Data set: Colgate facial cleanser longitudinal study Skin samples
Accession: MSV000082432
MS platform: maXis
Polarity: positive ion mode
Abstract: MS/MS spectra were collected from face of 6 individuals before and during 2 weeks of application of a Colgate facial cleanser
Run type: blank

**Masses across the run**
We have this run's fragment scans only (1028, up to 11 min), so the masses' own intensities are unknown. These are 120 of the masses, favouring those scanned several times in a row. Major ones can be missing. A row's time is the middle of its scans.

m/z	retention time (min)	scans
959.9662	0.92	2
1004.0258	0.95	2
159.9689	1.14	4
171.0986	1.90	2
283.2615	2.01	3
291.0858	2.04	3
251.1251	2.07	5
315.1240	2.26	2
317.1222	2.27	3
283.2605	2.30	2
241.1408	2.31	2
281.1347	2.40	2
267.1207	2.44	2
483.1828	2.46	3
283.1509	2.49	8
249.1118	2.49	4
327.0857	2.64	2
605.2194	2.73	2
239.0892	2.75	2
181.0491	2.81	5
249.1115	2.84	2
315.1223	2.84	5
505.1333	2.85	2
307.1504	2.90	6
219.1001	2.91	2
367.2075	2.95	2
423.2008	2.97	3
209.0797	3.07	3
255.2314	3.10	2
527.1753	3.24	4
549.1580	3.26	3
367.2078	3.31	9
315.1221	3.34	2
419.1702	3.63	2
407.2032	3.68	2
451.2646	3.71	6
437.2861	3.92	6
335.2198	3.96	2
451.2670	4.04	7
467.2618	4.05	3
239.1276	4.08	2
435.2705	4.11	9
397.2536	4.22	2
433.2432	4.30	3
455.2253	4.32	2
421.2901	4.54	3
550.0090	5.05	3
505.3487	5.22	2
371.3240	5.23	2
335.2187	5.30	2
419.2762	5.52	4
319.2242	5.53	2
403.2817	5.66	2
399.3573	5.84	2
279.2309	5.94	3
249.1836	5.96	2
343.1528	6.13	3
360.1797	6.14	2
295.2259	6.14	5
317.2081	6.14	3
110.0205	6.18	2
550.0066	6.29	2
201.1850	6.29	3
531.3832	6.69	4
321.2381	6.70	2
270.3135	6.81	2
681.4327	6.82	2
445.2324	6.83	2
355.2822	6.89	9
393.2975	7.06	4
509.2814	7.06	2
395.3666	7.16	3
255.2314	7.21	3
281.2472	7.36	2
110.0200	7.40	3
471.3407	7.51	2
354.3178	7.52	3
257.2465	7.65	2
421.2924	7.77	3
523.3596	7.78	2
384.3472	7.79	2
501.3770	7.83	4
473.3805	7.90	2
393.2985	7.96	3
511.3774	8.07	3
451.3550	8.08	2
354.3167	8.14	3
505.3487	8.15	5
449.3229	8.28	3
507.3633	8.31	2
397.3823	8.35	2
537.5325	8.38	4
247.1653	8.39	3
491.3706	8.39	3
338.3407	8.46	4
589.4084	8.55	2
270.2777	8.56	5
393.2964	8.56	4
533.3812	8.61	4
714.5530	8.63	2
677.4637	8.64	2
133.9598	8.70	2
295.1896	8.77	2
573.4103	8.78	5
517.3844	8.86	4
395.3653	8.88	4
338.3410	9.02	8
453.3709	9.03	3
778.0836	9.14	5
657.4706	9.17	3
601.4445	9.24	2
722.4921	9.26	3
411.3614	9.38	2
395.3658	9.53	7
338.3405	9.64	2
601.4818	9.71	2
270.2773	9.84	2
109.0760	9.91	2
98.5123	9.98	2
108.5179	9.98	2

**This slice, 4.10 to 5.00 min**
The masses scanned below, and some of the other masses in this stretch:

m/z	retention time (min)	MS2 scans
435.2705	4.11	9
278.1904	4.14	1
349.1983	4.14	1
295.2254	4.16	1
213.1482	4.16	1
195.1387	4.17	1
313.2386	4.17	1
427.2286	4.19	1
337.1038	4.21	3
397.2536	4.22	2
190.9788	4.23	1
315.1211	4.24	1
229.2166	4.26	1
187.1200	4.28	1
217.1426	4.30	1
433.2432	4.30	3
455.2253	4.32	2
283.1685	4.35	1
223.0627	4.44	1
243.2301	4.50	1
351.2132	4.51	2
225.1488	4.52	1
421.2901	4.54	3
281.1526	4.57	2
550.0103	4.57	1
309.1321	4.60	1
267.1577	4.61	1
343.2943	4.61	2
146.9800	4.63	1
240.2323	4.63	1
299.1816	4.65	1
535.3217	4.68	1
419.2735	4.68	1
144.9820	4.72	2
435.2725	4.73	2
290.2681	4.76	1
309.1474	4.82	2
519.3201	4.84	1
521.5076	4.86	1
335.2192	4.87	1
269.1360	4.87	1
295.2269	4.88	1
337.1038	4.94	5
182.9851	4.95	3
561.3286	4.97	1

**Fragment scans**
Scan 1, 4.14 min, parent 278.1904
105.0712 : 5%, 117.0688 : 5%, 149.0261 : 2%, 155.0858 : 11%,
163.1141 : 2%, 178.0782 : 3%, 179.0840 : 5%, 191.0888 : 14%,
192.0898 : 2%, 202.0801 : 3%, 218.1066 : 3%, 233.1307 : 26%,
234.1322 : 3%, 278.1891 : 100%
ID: Ion formula C20H24N+; adduct and structure open. A better scan would help confirm this. Confidence 0.95.

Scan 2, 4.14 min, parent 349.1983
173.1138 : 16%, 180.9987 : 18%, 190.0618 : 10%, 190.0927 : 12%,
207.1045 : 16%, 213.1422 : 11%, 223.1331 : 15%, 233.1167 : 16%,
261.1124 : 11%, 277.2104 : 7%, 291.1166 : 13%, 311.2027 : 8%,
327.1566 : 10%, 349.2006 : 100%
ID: Tentative composition C20H29O5+. A better scan would help confirm this.

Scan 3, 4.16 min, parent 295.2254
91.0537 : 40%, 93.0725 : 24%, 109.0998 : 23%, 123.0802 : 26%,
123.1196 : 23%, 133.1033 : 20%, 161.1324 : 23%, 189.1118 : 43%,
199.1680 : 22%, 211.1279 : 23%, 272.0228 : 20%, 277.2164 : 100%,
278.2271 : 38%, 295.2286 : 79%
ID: Ion formula C18H31O3+; adduct and structure open.

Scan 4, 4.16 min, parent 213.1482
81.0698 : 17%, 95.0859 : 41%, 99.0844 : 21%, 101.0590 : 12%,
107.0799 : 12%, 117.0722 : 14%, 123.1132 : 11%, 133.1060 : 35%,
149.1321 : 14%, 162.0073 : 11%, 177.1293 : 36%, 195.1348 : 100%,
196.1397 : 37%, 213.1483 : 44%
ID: Fragments: 149.1321 C11H17+, 101.0590 C5H9O2+, 95.0859 C7H11+, 81.0698 C6H9+. Ion C12H21O3+, likely [M+H]+ of C12H20O3; structure open.

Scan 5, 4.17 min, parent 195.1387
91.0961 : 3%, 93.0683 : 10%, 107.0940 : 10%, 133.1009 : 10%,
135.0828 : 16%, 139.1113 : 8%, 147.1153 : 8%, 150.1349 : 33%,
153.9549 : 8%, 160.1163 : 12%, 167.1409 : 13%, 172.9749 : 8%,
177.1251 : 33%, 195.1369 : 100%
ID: Ion formula C12H19O2+; adduct and structure open. A better scan would help confirm this.

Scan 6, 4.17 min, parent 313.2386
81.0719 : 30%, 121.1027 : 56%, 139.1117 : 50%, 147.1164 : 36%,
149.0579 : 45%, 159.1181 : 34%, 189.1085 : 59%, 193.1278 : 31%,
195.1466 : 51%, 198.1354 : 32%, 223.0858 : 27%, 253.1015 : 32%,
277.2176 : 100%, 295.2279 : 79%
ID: Peaks explained: 295.2279 C18H31O3+, 277.2176 C18H29O2+. Tentative composition C18H33O4+. Much of the strong signal is not assigned to this ion.

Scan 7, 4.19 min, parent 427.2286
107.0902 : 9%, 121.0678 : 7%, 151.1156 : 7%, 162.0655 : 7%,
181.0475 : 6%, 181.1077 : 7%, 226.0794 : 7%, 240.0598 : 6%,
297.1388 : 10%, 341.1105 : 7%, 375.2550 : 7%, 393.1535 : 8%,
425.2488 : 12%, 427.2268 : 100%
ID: Ion formula C20H36NaO8+; adduct and structure open. Another ion of the same compound would help confirm this.

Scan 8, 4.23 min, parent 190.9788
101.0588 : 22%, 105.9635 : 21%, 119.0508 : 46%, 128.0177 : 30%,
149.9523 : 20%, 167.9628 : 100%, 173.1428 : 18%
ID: Reads as inorganic or metal-containing ion. A better scan would help confirm this. Confidence 0.76.

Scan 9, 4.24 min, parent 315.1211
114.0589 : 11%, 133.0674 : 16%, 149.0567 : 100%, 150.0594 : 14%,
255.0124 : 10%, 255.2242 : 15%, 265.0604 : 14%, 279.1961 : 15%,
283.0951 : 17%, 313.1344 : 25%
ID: Tentative composition C18H19O5+. A better scan would help confirm this. Much of the strong signal is not assigned to this ion.

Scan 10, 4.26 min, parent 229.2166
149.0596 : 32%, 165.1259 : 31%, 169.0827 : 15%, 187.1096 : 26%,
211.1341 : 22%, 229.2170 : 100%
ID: Tentative composition C14H29O2+. A better scan would help confirm this. Much of the strong signal is not assigned to this ion.

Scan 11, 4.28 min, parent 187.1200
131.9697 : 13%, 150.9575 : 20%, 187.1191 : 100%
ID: Ion formula C10H16N2Na+; adduct and structure open. Another ion of the same compound would help confirm this.

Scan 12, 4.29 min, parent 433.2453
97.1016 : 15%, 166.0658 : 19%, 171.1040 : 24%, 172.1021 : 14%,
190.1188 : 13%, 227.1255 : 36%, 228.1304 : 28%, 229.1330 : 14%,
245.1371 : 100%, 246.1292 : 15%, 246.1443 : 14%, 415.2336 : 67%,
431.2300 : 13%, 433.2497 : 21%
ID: Tentative composition C21H37O9+.

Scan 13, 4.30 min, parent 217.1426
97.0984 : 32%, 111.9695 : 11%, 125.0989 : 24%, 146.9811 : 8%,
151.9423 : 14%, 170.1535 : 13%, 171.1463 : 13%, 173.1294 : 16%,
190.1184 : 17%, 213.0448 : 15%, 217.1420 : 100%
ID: Ion formula C11H21O4+; adduct and structure open. A better scan would help confirm this. Much of the strong signal is not assigned to this ion.

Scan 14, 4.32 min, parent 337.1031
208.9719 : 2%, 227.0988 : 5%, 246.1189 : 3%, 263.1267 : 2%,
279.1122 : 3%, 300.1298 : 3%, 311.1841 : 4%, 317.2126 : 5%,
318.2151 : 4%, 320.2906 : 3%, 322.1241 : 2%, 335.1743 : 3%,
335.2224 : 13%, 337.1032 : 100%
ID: Tentative composition C18H18NaO5+. Another ion of the same compound would help confirm this.

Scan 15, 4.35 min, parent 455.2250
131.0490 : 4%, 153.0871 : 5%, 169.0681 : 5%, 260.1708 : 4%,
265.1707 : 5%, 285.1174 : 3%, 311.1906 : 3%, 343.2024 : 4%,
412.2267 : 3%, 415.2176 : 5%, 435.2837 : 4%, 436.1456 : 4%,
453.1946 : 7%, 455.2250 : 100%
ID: Tentative composition C21H36NaO9+. Another ion of the same compound would help confirm this.

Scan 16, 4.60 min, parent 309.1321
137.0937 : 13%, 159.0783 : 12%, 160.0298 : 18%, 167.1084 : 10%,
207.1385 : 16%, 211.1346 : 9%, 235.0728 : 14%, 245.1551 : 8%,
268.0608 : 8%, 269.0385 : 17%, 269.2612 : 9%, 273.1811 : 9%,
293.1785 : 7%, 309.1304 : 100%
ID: Tentative composition C14H22NaO6+. The call may need more than this one scan.

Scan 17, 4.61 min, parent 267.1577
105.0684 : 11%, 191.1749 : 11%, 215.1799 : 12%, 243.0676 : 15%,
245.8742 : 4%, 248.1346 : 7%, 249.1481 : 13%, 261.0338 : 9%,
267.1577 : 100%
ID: Ion formula C15H23O4+; adduct and structure open. A better scan would help confirm this.

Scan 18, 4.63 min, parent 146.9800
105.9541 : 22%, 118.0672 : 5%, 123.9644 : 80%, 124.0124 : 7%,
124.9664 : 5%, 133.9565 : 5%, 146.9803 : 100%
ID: Reads as inorganic or metal-containing ion. Confidence 0.80.

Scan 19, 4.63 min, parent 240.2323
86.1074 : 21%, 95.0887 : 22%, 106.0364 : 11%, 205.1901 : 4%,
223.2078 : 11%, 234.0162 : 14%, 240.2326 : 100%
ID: Tentative composition C15H30NO+. May be an in-source fragment.

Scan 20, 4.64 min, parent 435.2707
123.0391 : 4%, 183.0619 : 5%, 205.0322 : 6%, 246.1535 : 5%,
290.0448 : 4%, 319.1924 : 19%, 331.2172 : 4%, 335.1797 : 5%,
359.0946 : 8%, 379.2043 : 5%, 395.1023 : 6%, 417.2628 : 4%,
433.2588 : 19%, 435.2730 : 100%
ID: Tentative composition C25H39O6+. A better scan would help confirm this.

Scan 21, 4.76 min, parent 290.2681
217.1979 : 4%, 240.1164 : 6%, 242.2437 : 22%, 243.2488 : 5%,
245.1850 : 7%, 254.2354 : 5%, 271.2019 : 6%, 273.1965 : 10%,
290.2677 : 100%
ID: Tentative composition C16H36NO3+. A better scan would help confirm this.

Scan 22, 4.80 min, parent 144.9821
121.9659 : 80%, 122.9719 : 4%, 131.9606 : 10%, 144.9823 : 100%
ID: Reads as inorganic or metal-containing ion. Confidence 0.80.

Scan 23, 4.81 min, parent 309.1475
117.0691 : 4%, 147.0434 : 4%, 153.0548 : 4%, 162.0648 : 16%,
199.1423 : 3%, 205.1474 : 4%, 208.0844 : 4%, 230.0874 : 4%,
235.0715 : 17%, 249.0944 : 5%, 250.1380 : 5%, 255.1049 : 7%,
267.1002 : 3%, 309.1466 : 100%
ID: Tentative composition C20H21O3+. A better scan would help confirm this.

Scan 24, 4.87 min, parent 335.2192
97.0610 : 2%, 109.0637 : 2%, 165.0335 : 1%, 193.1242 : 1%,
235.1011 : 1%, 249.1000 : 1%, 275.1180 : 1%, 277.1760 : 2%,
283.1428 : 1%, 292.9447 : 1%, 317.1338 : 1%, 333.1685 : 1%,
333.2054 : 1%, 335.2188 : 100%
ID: Tentative composition C18H32NaO4+. A better scan would help confirm this.

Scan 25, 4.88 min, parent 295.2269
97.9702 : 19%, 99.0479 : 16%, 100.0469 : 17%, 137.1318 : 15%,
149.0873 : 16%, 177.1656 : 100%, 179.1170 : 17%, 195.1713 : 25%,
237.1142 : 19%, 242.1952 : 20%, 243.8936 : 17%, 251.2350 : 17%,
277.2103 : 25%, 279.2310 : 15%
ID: Tentative composition C18H31O3+. Much of the strong signal is not assigned to this ion.

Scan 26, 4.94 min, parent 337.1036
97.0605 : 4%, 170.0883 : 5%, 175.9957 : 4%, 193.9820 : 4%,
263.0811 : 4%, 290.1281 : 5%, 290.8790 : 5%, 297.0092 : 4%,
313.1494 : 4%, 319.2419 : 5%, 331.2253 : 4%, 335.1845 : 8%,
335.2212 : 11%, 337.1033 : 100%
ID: Tentative composition C18H18NaO5+. Another ion of the same compound would help confirm this.

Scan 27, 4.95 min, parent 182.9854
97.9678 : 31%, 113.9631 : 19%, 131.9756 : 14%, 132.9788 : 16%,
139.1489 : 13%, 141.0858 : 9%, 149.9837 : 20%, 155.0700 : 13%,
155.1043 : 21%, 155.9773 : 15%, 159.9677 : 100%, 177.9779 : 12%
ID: Reads as inorganic or metal-containing ion. Confidence 0.80.

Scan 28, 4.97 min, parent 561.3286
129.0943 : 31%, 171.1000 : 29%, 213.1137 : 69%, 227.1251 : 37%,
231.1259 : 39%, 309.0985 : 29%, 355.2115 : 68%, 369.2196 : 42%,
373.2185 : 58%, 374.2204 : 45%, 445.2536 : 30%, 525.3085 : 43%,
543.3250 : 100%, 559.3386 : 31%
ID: Ion formula C28H49O11+; adduct and structure open. A better scan would help confirm this. Much of the strong signal is not assigned to this ion.

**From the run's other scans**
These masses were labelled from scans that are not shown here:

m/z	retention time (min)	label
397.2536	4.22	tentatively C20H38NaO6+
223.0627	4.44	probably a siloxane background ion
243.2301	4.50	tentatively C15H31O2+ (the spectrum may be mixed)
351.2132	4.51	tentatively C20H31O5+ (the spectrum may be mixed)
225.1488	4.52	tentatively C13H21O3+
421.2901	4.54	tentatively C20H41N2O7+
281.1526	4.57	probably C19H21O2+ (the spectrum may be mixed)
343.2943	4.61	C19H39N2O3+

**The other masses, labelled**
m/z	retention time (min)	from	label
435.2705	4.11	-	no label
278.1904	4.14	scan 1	probably C20H24N+
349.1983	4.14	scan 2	tentatively C20H29O5+
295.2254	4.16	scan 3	probably C18H31O3+
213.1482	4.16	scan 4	probably C12H20O3 [M+H]+
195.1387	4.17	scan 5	probably C12H19O2+
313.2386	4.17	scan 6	tentatively C18H33O4+ (the spectrum may be mixed)
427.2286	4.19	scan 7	probably C20H36NaO8+
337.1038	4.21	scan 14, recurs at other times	tentatively C18H18NaO5+ (perhaps background, or a peak's tail)
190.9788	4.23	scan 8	probably an inorganic or metal-containing ion
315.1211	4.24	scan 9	tentatively C18H19O5+ (the spectrum may be mixed)
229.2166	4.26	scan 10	tentatively C14H29O2+ (the spectrum may be mixed)
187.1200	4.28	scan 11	probably C10H16N2Na+
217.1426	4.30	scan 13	probably C11H21O4+ (the spectrum may be mixed)
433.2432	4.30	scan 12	tentatively C21H37O9+
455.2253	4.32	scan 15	tentatively C21H36NaO9+
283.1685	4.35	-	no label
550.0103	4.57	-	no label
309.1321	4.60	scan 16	tentatively C14H22NaO6+
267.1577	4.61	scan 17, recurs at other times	probably C15H23O4+ (perhaps background, or a peak's tail)
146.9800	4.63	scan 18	probably an inorganic or metal-containing ion
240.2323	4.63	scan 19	tentatively C15H30NO+
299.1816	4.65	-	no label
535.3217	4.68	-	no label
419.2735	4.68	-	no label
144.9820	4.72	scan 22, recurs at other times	probably an inorganic or metal-containing ion (perhaps background, or a peak's tail)
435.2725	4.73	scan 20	tentatively C25H39O6+
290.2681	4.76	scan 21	tentatively C16H36NO3+
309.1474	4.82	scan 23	tentatively C20H21O3+
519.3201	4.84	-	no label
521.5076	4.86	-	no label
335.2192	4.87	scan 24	tentatively C18H32NaO4+
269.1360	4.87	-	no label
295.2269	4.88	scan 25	tentatively C18H31O3+ (the spectrum may be mixed)
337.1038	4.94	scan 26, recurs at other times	tentatively C18H18NaO5+ (perhaps background, or a peak's tail)
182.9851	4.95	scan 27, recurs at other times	probably an inorganic or metal-containing ion (perhaps background, or a peak's tail)
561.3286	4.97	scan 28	probably C28H49O11+ (the spectrum may be mixed)